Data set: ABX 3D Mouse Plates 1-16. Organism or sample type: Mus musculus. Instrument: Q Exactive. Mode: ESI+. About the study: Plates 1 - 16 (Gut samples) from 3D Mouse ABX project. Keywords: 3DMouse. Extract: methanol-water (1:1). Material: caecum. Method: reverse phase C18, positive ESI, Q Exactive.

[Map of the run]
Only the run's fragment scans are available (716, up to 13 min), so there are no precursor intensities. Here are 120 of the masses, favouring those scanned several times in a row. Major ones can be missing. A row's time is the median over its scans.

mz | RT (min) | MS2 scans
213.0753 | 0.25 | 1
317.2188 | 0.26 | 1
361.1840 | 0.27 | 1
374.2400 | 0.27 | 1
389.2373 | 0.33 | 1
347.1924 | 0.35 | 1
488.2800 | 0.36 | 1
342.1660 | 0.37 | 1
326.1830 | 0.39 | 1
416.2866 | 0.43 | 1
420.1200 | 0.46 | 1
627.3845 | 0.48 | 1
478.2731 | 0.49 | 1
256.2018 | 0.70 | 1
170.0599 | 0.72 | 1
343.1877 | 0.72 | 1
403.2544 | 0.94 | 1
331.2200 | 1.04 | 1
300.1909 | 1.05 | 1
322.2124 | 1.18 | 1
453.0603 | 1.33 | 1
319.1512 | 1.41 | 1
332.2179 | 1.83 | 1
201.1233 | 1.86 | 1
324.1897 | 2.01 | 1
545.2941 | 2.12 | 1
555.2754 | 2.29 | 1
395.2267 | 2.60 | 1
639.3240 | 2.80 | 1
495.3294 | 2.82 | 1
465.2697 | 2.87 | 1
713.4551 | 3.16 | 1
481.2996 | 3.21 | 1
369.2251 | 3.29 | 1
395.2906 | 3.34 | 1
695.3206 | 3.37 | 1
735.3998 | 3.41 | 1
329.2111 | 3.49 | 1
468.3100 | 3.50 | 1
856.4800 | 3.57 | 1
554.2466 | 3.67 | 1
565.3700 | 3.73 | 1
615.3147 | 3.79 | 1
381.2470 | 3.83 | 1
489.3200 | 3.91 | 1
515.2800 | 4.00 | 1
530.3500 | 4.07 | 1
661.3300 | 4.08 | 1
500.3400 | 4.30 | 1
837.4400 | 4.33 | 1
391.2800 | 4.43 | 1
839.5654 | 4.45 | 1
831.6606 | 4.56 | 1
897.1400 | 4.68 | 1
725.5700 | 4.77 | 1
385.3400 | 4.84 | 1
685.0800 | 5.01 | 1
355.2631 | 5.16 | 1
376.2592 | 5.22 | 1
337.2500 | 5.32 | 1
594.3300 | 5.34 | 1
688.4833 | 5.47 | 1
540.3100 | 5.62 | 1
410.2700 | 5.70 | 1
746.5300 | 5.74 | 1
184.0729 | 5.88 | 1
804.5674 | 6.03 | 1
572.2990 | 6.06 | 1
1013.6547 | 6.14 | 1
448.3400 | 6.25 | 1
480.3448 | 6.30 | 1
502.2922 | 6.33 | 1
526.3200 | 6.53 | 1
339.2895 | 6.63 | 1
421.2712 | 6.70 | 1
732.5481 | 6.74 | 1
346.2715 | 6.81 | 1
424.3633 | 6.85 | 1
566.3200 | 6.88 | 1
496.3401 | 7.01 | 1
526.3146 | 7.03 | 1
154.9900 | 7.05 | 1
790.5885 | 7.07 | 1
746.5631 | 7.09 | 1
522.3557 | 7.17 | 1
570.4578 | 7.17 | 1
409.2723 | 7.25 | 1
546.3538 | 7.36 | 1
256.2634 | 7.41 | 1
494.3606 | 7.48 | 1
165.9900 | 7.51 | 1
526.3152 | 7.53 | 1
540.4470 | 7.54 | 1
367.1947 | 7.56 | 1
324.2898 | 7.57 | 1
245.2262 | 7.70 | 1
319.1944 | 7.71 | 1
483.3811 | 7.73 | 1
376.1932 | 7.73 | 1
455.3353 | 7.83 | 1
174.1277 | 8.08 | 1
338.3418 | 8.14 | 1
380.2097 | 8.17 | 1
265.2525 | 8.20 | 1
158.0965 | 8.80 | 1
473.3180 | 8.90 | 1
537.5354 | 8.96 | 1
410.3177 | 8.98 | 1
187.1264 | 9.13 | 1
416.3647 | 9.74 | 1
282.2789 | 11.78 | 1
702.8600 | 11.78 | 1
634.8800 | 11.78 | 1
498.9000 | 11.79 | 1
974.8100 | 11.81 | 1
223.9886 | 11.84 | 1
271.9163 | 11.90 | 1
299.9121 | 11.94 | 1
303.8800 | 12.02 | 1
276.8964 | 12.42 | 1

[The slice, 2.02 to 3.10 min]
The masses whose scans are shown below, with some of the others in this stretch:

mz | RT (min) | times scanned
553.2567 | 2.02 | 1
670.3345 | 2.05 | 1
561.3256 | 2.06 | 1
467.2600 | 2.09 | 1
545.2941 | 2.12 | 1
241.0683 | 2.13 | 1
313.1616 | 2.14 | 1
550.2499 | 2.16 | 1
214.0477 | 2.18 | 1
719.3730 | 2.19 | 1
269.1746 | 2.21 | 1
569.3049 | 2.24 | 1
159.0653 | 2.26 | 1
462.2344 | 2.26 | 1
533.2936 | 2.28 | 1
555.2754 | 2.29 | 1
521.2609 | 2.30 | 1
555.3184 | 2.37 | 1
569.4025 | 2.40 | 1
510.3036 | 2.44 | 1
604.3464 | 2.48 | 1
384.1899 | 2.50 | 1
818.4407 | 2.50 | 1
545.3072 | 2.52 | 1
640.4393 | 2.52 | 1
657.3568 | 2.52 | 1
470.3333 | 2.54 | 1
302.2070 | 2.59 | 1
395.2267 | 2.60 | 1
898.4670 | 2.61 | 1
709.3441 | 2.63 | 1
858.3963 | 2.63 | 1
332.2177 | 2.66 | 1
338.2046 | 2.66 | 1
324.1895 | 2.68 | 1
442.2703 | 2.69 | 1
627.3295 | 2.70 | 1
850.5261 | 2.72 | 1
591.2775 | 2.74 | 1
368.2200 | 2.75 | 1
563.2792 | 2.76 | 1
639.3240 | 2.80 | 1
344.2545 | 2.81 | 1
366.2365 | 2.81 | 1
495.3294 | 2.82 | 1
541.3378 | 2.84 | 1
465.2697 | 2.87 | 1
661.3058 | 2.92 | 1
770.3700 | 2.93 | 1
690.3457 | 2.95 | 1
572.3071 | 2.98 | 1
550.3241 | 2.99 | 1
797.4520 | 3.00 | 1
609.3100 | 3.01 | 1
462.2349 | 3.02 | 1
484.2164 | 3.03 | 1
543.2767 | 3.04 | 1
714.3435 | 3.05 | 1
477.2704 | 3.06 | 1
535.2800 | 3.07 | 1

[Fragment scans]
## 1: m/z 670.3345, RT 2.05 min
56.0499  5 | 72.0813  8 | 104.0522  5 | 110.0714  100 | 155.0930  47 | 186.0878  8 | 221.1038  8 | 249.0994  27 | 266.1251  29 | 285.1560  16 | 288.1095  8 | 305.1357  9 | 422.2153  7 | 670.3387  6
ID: C28H48N9O8S+; most likely C28H47N9O8S as [M+H]+. No structure assigned. (p = 0.80).
Fragment ions:
  670.3387 C28H48N9O8S+ precursor
  285.1560 C12H21N4O4+
  266.1251 C11H16N5O3+
  221.1038 C10H13N4O2+
  186.0878 C7H12N3O3+
  155.0930 C6H11N4O+
  110.0714 C5H8N3+
  104.0522 C4H10NS+
  72.0813 C4H10N+
  56.0499 C3H6N+

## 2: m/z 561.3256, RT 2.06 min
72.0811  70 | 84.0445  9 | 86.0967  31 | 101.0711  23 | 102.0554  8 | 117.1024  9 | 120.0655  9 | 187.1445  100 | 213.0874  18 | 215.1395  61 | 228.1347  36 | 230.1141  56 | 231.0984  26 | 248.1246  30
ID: C24H45N6O9+; most likely C24H44N6O9 as [M+H]+. No structure assigned. (p = 0.70).
Fragment ions:
  248.1246 C9H18N3O5+
  230.1141 C9H16N3O4+
  228.1347 C10H18N3O3+
  215.1395 C10H19N2O3+
  213.0874 C9H13N2O4+
  187.1445 C9H19N2O2+
  120.0655 C4H10NO3+
  117.1024 C5H13N2O+
  102.0554 C4H8NO2+
  101.0711 C4H9N2O+
  86.0967 C5H12N+
  84.0445 C4H6NO+
  72.0811 C4H10N+

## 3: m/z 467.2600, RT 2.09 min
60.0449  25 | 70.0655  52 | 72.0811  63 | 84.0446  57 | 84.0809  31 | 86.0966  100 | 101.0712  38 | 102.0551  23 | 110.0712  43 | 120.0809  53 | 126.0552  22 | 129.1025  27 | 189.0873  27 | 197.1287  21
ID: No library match. Candidate ion formulas, none certain: C21H35N6O6+, score 0.58; C20H39N2O10+, score 0.41. Top candidate: [M+H]+ of C21H34N6O6. If C21H35N6O6+: fragment formulas: 197.1287 C10H17N2O2+, 189.0873 C7H13N2O4+, 129.1025 C6H13N2O+, 126.0552 C6H8NO2+, 120.0809 C8H10N+, 110.0712 C5H8N3+, 102.0551 C4H8NO2+, 101.0712 C4H9N2O+, 86.0966 C5H12N+, 84.0809 C5H10N+, 84.0446 C4H6NO+, 72.0811 C4H10N+, 70.0655 C4H8N+, 60.0449 C2H6NO+.

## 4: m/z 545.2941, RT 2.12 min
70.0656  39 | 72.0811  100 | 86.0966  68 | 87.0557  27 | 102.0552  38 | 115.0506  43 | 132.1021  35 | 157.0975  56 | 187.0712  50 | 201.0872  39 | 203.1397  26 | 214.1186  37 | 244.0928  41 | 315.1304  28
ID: Ion formula probably C23H41N6O9+. (p = 0.68).
Fragment ions:
  315.1304 C12H19N4O6+
  244.0928 C9H14N3O5+
  214.1186 C9H16N3O3+
  203.1397 C9H19N2O3+
  201.0872 C8H13N2O4+
  187.0712 C7H11N2O4+
  157.0975 C7H13N2O2+
  132.1021 C6H14NO2+
  115.0506 C4H7N2O2+
  102.0552 C4H8NO2+
  87.0557 C3H7N2O+
  86.0966 C5H12N+
  72.0811 C4H10N+
  70.0656 C4H8N+

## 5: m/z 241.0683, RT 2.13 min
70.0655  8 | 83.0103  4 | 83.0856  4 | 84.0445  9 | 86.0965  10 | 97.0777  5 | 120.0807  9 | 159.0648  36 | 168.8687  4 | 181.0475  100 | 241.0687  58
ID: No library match. Formula: undetermined. Losses from the precursor: C2H4O2 to 181.0475. By mass alone: 120.0807 C8H10N+, 84.0445 C4H6NO+, 70.0655 C4H8N+.

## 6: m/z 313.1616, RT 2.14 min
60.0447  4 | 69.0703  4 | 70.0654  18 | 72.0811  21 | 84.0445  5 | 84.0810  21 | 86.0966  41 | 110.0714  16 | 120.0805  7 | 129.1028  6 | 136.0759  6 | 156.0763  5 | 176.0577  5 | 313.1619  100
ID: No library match. Candidate ion formulas, none certain: C12H21N6O4+, score 0.36. By mass alone: 156.0763 C6H10N3O2+, 129.1028 C6H13N2O+, 120.0805 C8H10N+, 110.0714 C5H8N3+, 86.0966 C5H12N+, 84.0810 C5H10N+, 84.0445 C4H6NO+, 72.0811 C4H10N+, 70.0654 C4H8N+, 69.0703 C5H9+, 60.0447 C2H6NO+. Possible markers: 120.0805 (phenylalanine immonium), 110.0714 (histidine immonium), 86.0966 (leucine or isoleucine immonium).

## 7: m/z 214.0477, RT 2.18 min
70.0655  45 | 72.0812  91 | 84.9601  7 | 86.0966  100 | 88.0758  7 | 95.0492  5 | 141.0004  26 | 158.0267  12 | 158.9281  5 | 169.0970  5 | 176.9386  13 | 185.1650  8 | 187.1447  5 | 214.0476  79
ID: Ion formula probably C10H9NNaO3+. Another ion of the same compound would help confirm this. Much of the strong signal is not assigned to this ion.

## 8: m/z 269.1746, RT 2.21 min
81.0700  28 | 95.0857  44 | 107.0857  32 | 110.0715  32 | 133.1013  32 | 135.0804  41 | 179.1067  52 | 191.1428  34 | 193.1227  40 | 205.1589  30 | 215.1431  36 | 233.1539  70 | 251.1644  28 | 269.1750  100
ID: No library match. Formula: undetermined. Losses from the precursor: H2O to 251.1644, 2 H2O to 233.1539, 3 H2O to 215.1431, CH2O2 + H2O to 205.1589. By mass alone: 135.0804 C9H11O+, 133.1013 C10H13+, 110.0715 C5H8N3+, 107.0857 C8H11+, 95.0857 C7H11+, 81.0700 C6H9+. Possible markers: 110.0715 (histidine immonium).

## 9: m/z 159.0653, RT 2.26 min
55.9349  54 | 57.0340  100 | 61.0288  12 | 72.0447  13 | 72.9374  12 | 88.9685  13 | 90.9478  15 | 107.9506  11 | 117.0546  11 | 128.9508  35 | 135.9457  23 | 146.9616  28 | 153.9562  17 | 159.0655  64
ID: Ion formula probably C7H11O4+.

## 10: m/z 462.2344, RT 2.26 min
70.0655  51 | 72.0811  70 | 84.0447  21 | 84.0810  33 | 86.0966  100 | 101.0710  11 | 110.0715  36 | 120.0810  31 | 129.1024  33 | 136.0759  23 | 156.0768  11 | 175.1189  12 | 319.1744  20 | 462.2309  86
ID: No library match. Candidate ion formulas, none certain: C22H32N5O6+, score 0.41. By mass alone: 156.0768 C6H10N3O2+, 136.0759 C8H10NO+, 129.1024 C6H13N2O+, 120.0810 C8H10N+, 110.0715 C5H8N3+, 101.0710 C4H9N2O+, 86.0966 C5H12N+, 84.0810 C5H10N+, 84.0447 C4H6NO+, 72.0811 C4H10N+, 70.0655 C4H8N+. Possible markers: 136.0759 (tyrosine immonium), 120.0810 (phenylalanine immonium), 110.0715 (histidine immonium).

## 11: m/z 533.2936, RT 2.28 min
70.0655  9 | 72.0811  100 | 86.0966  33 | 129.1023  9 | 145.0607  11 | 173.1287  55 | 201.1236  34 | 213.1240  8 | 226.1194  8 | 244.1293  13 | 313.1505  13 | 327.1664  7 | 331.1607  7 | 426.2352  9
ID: Ion formula probably C22H41N6O9+. (p = 0.56).
Fragment ions:
  426.2352 C19H32N5O6+
  331.1607 C13H23N4O6+
  244.1293 C10H18N3O4+
  226.1194 C10H16N3O3+
  213.1240 C10H17N2O3+
  201.1236 C9H17N2O3+
  173.1287 C8H17N2O2+
  145.0607 C5H9N2O3+
  129.1023 C6H13N2O+
  86.0966 C5H12N+
  72.0811 C4H10N+
  70.0655 C4H8N+

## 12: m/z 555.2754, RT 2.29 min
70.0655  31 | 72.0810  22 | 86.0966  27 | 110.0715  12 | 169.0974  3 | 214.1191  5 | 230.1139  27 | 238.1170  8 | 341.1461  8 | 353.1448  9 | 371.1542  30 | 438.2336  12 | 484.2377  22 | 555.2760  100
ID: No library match. Formula: undetermined. By mass alone: 169.0974 C8H13N2O2+, 110.0715 C5H8N3+, 86.0966 C5H12N+, 72.0810 C4H10N+, 70.0655 C4H8N+. Possible markers: 110.0715 (histidine immonium), 86.0966 (leucine or isoleucine immonium), 70.0655 (proline immonium).

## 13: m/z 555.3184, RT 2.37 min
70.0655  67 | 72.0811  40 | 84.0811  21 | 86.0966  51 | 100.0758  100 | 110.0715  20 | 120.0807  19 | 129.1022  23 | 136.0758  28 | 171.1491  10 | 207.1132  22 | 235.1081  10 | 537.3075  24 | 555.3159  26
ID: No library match. Candidate ion formulas, none certain: C30H43N4O6+, score 0.39. Losses from the precursor: H2O to 537.3075. By mass alone: 171.1491 C9H19N2O+, 136.0758 C8H10NO+, 129.1022 C6H13N2O+, 120.0807 C8H10N+, 110.0715 C5H8N3+, 100.0758 C5H10NO+, 86.0966 C5H12N+, 84.0811 C5H10N+, 72.0811 C4H10N+, 70.0655 C4H8N+. Possible markers: 136.0758 (tyrosine immonium), 120.0807 (phenylalanine immonium), 110.0715 (histidine immonium).

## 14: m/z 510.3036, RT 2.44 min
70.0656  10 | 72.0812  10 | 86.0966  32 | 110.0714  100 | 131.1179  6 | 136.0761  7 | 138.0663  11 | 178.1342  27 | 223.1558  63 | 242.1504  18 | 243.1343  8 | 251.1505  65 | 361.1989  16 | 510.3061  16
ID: C23H40N7O6+; most likely C23H39N7O6 as [M+H]+. No structure assigned. (p = 0.76).
Fragment ions:
  510.3061 C23H40N7O6+ precursor
  361.1989 C17H25N6O3+
  251.1505 C12H19N4O2+
  243.1343 C11H19N2O4+
  242.1504 C11H20N3O3+
  223.1558 C11H19N4O+
  178.1342 C10H16N3+
  138.0663 C6H8N3O+
  136.0761 C8H10NO+
  131.1179 C6H15N2O+
  110.0714 C5H8N3+
  86.0966 C5H12N+
  72.0812 C4H10N+
  70.0656 C4H8N+

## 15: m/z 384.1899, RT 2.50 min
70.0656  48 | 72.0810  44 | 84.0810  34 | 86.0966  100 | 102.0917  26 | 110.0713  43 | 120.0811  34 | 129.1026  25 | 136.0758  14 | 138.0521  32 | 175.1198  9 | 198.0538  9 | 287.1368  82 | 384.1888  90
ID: Ion formula probably C16H31KN3O5+. Another ion of the same compound would help confirm this. (p = 0.50).
Fragment ions:
  384.1888 C16H31KN3O5+ precursor
  287.1368 C11H24KN2O4+ (loss of C5H7NO)
  136.0758 C8H10NO+
  129.1026 C6H13N2O+
  120.0811 C8H10N+
  110.0713 C5H8N3+
  102.0917 C5H12NO+
  86.0966 C5H12N+
  84.0810 C5H10N+
  72.0810 C4H10N+
  70.0656 C4H8N+

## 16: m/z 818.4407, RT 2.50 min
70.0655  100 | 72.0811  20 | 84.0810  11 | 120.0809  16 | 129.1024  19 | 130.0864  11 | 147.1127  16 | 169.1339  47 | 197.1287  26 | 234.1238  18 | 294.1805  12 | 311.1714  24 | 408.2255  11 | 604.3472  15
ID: [M+H]+ of C38H59N9O11; a weak lead is CC(C)C(N)C(=O)NC(CC(=O)O)C(=O)N1CCCC1C(=O)NC(C(=O)NC(CC(N)=O)C(=O)NC(Cc1ccccc1)C(=O)NC(CCCCN)C(=O)O)C(C)C or something close to it. (p = 0.61).
Fragment ions:
  294.1805 C15H24N3O3+
  234.1238 C12H16N3O2+
  197.1287 C10H17N2O2+
  169.1339 C9H17N2O+
  147.1127 C6H15N2O2+
  130.0864 C6H12NO2+
  129.1024 C6H13N2O+
  120.0809 C8H10N+
  84.0810 C5H10N+
  72.0811 C4H10N+
  70.0655 C4H8N+

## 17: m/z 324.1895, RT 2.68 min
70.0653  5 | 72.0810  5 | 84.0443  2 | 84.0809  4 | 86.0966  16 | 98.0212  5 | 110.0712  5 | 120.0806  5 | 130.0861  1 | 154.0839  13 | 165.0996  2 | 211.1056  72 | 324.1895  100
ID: C14H27N3NaO4+; most likely C14H27N3O4 as [M+Na]+. No structure assigned. (p = 0.98).
Fragment ions:
  324.1895 C14H27N3NaO4+ precursor
  211.1056 C8H16N2NaO3+
  154.0839 C6H13NNaO2+
  120.0806 C8H10N+
  110.0712 C5H8N3+
  98.0212 C2H5NNaO2+
  86.0966 C5H12N+
  84.0809 C5H10N+
  72.0810 C4H10N+
  70.0653 C4H8N+

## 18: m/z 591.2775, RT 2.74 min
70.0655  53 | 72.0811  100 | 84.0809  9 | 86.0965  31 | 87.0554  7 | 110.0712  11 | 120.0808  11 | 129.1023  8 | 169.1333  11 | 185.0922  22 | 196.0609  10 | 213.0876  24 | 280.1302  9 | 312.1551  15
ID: Ion formula C27H39N6O9+; adduct and structure open. (p = 0.95).
Fragment ions:
  312.1551 C14H22N3O5+
  280.1302 C13H18N3O4+
  196.0609 C9H10NO4+
  185.0922 C8H13N2O3+
  169.1333 C9H17N2O+
  129.1023 C6H13N2O+
  120.0808 C8H10N+
  110.0712 C5H8N3+
  87.0554 C3H7N2O+
  86.0965 C5H12N+
  84.0809 C5H10N+
  72.0811 C4H10N+
  70.0655 C4H8N+

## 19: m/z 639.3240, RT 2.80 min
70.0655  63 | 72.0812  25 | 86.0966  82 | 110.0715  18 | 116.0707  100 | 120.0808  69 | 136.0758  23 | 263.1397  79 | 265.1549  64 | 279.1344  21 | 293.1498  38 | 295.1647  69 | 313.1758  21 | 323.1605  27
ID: C30H47N4O11+; most likely C30H46N4O11 as [M+H]+. No structure assigned. (p = 0.90). Likely class: Carboxylic acids and derivatives.
Ranked candidates for C30H46N4O11 [M+H]+:
  CC(C)CC(NC(=O)C(NCC(=O)C(O)C(O)C(O)CO)C(C)O)C(=O)NC(Cc1ccccc1)C(=O)N1CCCC1C(=O)O (in silico) (11%)
  CCC(C)C(NC(=O)C(NCC(=O)C(O)C(O)C(O)CO)C(C)O)C(=O)NC(Cc1ccccc1)C(=O)N1CCCC1C(=O)O (in silico) (10%)
  none of these (79%)
Fragment ions:
  323.1605 C16H23N2O5+
  313.1758 C15H25N2O5+
  295.1647 C15H23N2O4+
  293.1498 C15H21N2O4+
  279.1344 C14H19N2O4+
  265.1549 C14H21N2O3+
  263.1397 C14H19N2O3+
  136.0758 C8H10NO+
  120.0808 C8H10N+
  116.0707 C5H10NO2+
  110.0715 C5H8N3+
  86.0966 C5H12N+
  72.0812 C4H10N+
  70.0655 C4H8N+

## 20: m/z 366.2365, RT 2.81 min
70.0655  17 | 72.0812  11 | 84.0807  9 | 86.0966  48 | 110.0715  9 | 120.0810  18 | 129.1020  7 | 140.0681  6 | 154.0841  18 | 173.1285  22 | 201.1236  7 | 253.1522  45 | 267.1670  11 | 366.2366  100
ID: C17H33N3NaO4+; most likely C17H33N3O4 as [M+Na]+. No structure assigned. (p = 0.91).
Fragment ions:
  366.2366 C17H33N3NaO4+ precursor
  253.1522 C11H22N2NaO3+
  201.1236 C9H17N2O3+
  173.1285 C8H17N2O2+
  154.0841 C6H13NNaO2+
  140.0681 C5H11NNaO2+
  129.1020 C6H13N2O+
  120.0810 C8H10N+
  110.0715 C5H8N3+
  86.0966 C5H12N+
  84.0807 C5H10N+
  72.0812 C4H10N+
  70.0655 C4H8N+

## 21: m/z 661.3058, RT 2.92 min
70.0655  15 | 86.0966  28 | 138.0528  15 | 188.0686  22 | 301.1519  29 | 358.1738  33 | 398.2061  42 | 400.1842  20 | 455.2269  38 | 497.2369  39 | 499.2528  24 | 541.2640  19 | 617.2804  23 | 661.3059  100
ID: C30H46N4NaO11+; most likely C30H46N4O11 as [M+Na]+. No structure assigned. (p = 0.96).
Ranked candidates for C30H46N4O11 [M+Na]+:
  CC(C)CC(NC(=O)C(NCC(=O)C(O)C(O)C(O)CO)C(C)O)C(=O)NC(Cc1ccccc1)C(=O)N1CCCC1C(=O)O (in silico) (15%)
  none of these (85%)
Fragment ions:
  661.3059 C30H46N4NaO11+ precursor
  499.2528 C24H36N4NaO6+
  400.1842 C19H27N3NaO5+
  398.2061 C20H29N3NaO4+
  358.1738 C17H25N3NaO4+
  188.0686 C9H11NNaO2+
  138.0528 C5H9NNaO2+
  86.0966 C5H12N+
  70.0655 C4H8N+

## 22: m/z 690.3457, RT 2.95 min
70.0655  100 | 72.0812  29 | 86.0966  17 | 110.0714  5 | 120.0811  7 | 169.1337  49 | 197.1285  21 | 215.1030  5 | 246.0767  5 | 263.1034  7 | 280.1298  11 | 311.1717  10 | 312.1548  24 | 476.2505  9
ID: C32H48N7O10+; most likely C32H47N7O10 as [M+H]+. No structure assigned. (p = 1.00).
Ranked candidates for C32H47N7O10 [M+H]+:
  CC(C)C(N)C(=O)NC(CC(=O)O)C(=O)N1CCCC1C(=O)NC(C(=O)NC(CC(N)=O)C(=O)NC(Cc1ccccc1)C(=O)O)C(C)C (in silico) (15%)
  none of these (85%)
Fragment ions:
  312.1548 C14H22N3O5+
  311.1717 C14H23N4O4+
  215.1030 C9H15N2O4+
  197.1285 C10H17N2O2+
  169.1337 C9H17N2O+
  120.0811 C8H10N+
  110.0714 C5H8N3+
  86.0966 C5H12N+
  72.0812 C4H10N+
  70.0655 C4H8N+

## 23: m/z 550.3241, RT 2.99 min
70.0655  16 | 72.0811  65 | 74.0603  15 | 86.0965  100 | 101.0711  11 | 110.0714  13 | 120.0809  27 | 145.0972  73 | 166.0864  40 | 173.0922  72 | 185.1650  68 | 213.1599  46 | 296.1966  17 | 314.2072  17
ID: C27H44N5O7+; most likely C27H43N5O7 as [M+H]+. No structure assigned. (p = 0.75). Likely class: Carboxylic acids and derivatives.
Fragment ions:
  314.2072 C15H28N3O4+
  296.1966 C15H26N3O3+
  213.1599 C11H21N2O2+
  185.1650 C10H21N2O+
  173.0922 C7H13N2O3+
  166.0864 C9H12NO2+
  145.0972 C6H13N2O2+
  120.0809 C8H10N+
  110.0714 C5H8N3+
  101.0711 C4H9N2O+
  86.0965 C5H12N+
  74.0603 C3H8NO+
  72.0811 C4H10N+
  70.0655 C4H8N+

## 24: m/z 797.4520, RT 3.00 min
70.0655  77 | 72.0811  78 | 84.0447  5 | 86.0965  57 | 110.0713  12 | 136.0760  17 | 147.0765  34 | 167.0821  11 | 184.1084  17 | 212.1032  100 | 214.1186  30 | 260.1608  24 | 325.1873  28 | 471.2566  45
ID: C35H61N10O11+; most likely C35H60N10O11 as [M+H]+. No structure assigned. (p = 0.77).
Fragment ions:
  325.1873 C15H25N4O4+
  260.1608 C11H22N3O4+
  214.1186 C9H16N3O3+
  212.1032 C9H14N3O3+
  184.1084 C8H14N3O2+
  167.0821 C8H11N2O2+
  147.0765 C5H11N2O3+
  136.0760 C8H10NO+
  110.0713 C5H8N3+
  86.0965 C5H12N+
  84.0447 C4H6NO+
  72.0811 C4H10N+
  70.0655 C4H8N+

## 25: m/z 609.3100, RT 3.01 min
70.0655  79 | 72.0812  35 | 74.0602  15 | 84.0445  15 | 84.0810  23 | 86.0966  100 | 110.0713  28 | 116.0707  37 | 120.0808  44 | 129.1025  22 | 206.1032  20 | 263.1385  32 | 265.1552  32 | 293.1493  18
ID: C29H45N4O10+; most likely C29H44N4O10 as [M+H]+. No structure assigned. This scan alone may not settle the call. (p = 0.73).
Fragment ions:
  293.1493 C15H21N2O4+
  265.1552 C14H21N2O3+
  263.1385 C14H19N2O3+
  206.1032 C8H16NO5+
  129.1025 C6H13N2O+
  120.0808 C8H10N+
  116.0707 C5H10NO2+
  110.0713 C5H8N3+
  86.0966 C5H12N+
  84.0810 C5H10N+
  84.0445 C4H6NO+
  74.0602 C3H8NO+
  72.0812 C4H10N+
  70.0655 C4H8N+

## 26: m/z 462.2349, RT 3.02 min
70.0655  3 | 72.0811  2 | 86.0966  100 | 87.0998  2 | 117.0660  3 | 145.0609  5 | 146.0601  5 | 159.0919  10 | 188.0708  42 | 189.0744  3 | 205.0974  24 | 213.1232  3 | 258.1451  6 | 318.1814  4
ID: C22H32N5O6+; most likely C22H31N5O6 as [M+H]+. No structure assigned. (p = 0.99).
Fragment ions:
  318.1814 C17H24N3O3+
  258.1451 C11H20N3O4+
  205.0974 C11H13N2O2+
  188.0708 C11H10NO2+
  159.0919 C10H11N2+
  146.0601 C9H8NO+
  145.0609 C5H9N2O3+
  86.0966 C5H12N+

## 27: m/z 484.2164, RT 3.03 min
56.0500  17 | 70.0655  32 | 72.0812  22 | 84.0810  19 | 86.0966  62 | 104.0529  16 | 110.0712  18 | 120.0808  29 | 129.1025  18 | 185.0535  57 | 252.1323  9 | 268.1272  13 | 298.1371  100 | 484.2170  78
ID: Elutes with scan 26, and the two masses fit one molecule, C22H31N5O6, as [M+H]+ there and [M+Na]+ here. That would make the ion C22H31N5NaO6+.
Fragment ions:
  484.2170 C22H31N5NaO6+ precursor
  298.1371 C11H21N3NaO5+
  268.1272 C10H19N3NaO4+
  252.1323 C10H19N3NaO3+
  185.0535 C5H10N2NaO4+
  129.1025 C6H13N2O+
  120.0808 C8H10N+
  110.0712 C5H8N3+
  86.0966 C5H12N+
  84.0810 C5H10N+
  72.0812 C4H10N+
  70.0655 C4H8N+
  56.0500 C3H6N+

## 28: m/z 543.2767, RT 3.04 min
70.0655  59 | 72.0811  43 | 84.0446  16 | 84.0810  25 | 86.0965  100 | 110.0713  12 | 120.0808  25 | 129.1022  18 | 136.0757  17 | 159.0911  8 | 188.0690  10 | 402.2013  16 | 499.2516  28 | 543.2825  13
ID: Ion formula probably C23H39N6O9+. The call may need more than this one scan. (p = 0.55).
Fragment ions:
  543.2825 C23H39N6O9+ precursor
  499.2516 C21H35N6O8+ (loss of C2H4O)
  402.2013 C21H28N3O5+
  159.0911 C10H11N2+
  136.0757 C8H10NO+
  129.1022 C6H13N2O+
  120.0808 C8H10N+
  110.0713 C5H8N3+
  86.0965 C5H12N+
  84.0810 C5H10N+
  84.0446 C4H6NO+
  72.0811 C4H10N+
  70.0655 C4H8N+

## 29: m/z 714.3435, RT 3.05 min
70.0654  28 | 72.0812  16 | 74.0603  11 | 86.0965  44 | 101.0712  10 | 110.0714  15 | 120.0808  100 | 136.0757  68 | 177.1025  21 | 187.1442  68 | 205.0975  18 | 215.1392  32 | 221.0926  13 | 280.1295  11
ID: C34H48N7O10+; most likely C34H47N7O10 as [M+H]+. No structure assigned. (p = 0.98).
Ranked candidates for C34H47N7O10 [M+H]+:
  CC(C)CC(NC(=O)C(N)C(C)O)C(=O)NC(Cc1ccc(O)cc1)C(=O)NCC(=O)NC(Cc1ccccc1)C(=O)NC(CC(N)=O)C(=O)O (in silico) (17%)
  none of these (83%)
Fragment ions:
  280.1295 C13H18N3O4+
  221.0926 C11H13N2O3+
  215.1392 C10H19N2O3+
  205.0975 C11H13N2O2+
  187.1442 C9H19N2O2+
  177.1025 C10H13N2O+
  136.0757 C8H10NO+
  120.0808 C8H10N+
  110.0714 C5H8N3+
  101.0712 C4H9N2O+
  86.0965 C5H12N+
  74.0603 C3H8NO+
  72.0812 C4H10N+
  70.0654 C4H8N+

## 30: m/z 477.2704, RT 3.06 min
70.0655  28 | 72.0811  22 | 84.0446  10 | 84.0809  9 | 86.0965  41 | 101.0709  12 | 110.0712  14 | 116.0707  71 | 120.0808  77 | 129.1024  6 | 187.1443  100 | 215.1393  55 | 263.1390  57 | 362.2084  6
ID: C24H37N4O6+; most likely C24H36N4O6 as [M+H]+. No structure assigned. (p = 0.99).
Ranked candidates for C24H36N4O6 [M+H]+:
  CCC(C)C(NC(=O)C(N)C(C)O)C(=O)NC(Cc1ccccc1)C(=O)N1CCCC1C(=O)O (in silico) (19%)
  CC(C)CC(NC(=O)C(N)C(C)O)C(=O)NC(Cc1ccccc1)C(=O)N1CCCC1C(=O)O (in silico) (3%)
  none of these (78%)
Fragment ions:
  362.2084 C19H28N3O4+
  263.1390 C14H19N2O3+
  215.1393 C10H19N2O3+
  187.1443 C9H19N2O2+
  129.1024 C6H13N2O+
  120.0808 C8H10N+
  116.0707 C5H10NO2+
  110.0712 C5H8N3+
  101.0709 C4H9N2O+
  86.0965 C5H12N+
  84.0809 C5H10N+
  84.0446 C4H6NO+
  72.0811 C4H10N+
  70.0655 C4H8N+

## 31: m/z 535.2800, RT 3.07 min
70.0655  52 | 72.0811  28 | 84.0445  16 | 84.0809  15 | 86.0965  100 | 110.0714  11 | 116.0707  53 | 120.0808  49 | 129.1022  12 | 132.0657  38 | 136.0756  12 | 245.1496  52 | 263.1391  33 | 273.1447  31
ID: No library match. Candidate ion formulas, none certain: C31H39N2O6+, score 0.62. If C31H39N2O6+: peaks explained: 273.1447 C12H21N2O5+, 263.1391 C14H19N2O3+, 245.1496 C11H21N2O4+, 136.0756 C8H10NO+, 132.0657 C5H10NO3+, 129.1022 C6H13N2O+, 120.0808 C8H10N+, 116.0707 C5H10NO2+, 86.0965 C5H12N+, 84.0809 C5H10N+, 84.0445 C4H6NO+, 72.0811 C4H10N+, 70.0655 C4H8N+.

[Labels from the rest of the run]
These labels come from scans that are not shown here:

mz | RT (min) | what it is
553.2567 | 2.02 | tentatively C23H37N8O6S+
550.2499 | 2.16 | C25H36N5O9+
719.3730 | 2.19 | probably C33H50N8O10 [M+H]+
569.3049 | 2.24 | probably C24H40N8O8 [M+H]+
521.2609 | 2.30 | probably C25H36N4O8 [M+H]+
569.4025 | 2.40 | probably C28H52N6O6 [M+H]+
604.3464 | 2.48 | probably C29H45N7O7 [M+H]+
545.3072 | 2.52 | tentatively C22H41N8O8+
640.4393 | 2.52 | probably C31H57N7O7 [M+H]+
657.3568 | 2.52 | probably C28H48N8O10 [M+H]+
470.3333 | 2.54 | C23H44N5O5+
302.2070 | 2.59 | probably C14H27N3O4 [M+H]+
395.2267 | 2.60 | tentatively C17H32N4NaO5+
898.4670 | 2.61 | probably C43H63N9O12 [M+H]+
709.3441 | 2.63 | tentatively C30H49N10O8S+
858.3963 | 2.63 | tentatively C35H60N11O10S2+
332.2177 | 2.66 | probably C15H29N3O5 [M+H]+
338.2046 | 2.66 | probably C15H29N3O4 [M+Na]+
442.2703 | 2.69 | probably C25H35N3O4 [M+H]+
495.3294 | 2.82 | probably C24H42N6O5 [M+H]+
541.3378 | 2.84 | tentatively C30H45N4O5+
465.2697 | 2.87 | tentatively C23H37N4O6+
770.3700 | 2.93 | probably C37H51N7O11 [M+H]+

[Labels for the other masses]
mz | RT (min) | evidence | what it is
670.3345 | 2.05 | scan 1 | probably C28H47N9O8S [M+H]+
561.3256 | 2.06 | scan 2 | probably C24H44N6O9 [M+H]+
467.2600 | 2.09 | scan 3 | unassigned
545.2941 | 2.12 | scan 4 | tentatively C23H41N6O9+
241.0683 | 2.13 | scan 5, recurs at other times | unassigned (perhaps background, or a peak's tail)
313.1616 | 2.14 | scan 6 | unassigned
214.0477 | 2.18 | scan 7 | tentatively C10H9NNaO3+ (the spectrum may be mixed)
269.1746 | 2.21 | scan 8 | unassigned
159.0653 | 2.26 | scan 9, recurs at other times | tentatively C7H11O4+ (perhaps background, or a peak's tail)
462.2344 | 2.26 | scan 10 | unassigned
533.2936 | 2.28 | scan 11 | tentatively C22H41N6O9+
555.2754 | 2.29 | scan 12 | unassigned
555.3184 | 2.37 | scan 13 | unassigned
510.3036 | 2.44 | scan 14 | probably C23H39N7O6 [M+H]+
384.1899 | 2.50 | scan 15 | tentatively C16H31KN3O5+
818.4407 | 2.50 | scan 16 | tentatively CC(C)C(N)C(=O)NC(CC(=O)O)C(=O)N1CCCC1C(=O)NC(C(=O)NC(CC(N)=O)C(=O)NC(Cc1ccccc1)C(=O)NC(CCCCN)C(=O)O)C(C)C or an isomer, C38H59N9O11 [M+H]+
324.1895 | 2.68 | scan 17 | probably C14H27N3O4 [M+Na]+
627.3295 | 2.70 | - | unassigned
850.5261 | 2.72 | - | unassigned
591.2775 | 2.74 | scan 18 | C27H39N6O9+
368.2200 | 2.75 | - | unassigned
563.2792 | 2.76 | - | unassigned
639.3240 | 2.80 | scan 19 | probably C30H46N4O11 [M+H]+
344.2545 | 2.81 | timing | probably [M+H]+ of the molecule that gives 366.2365 (C17H33N3O4)
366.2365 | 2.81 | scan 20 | probably C17H33N3O4 [M+Na]+
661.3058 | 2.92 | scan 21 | probably C30H46N4O11 [M+Na]+
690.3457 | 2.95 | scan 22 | probably C32H47N7O10 [M+H]+
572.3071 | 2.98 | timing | probably [M+Na]+ of the molecule that gives 550.3241 (C27H43N5O7)
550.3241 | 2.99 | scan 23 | probably C27H43N5O7 [M+H]+
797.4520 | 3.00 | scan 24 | probably C35H60N10O11 [M+H]+
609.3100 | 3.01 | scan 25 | probably C29H44N4O10 [M+H]+
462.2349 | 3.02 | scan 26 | probably C22H31N5O6 [M+H]+
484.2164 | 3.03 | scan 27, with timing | probably [M+Na]+ of the molecule that gives 462.2349 (C22H31N5O6)
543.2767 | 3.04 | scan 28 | tentatively C23H39N6O9+
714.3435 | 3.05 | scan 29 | probably C34H47N7O10 [M+H]+
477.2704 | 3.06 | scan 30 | probably C24H36N4O6 [M+H]+
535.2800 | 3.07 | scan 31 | unassigned

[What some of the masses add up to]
- At 2.81 min, 2 masses probably come from one molecule, C17H33N3O4: 366.2365 [M+Na]+ and 344.2545 [M+H]+.
- At 2.99 min, 2 masses probably come from one molecule, C27H43N5O7: 550.3241 [M+H]+ and 572.3071 [M+Na]+.
- At 3.02 min, 2 masses probably come from one molecule, C22H31N5O6: 462.2349 [M+H]+ and 484.2164 [M+Na]+.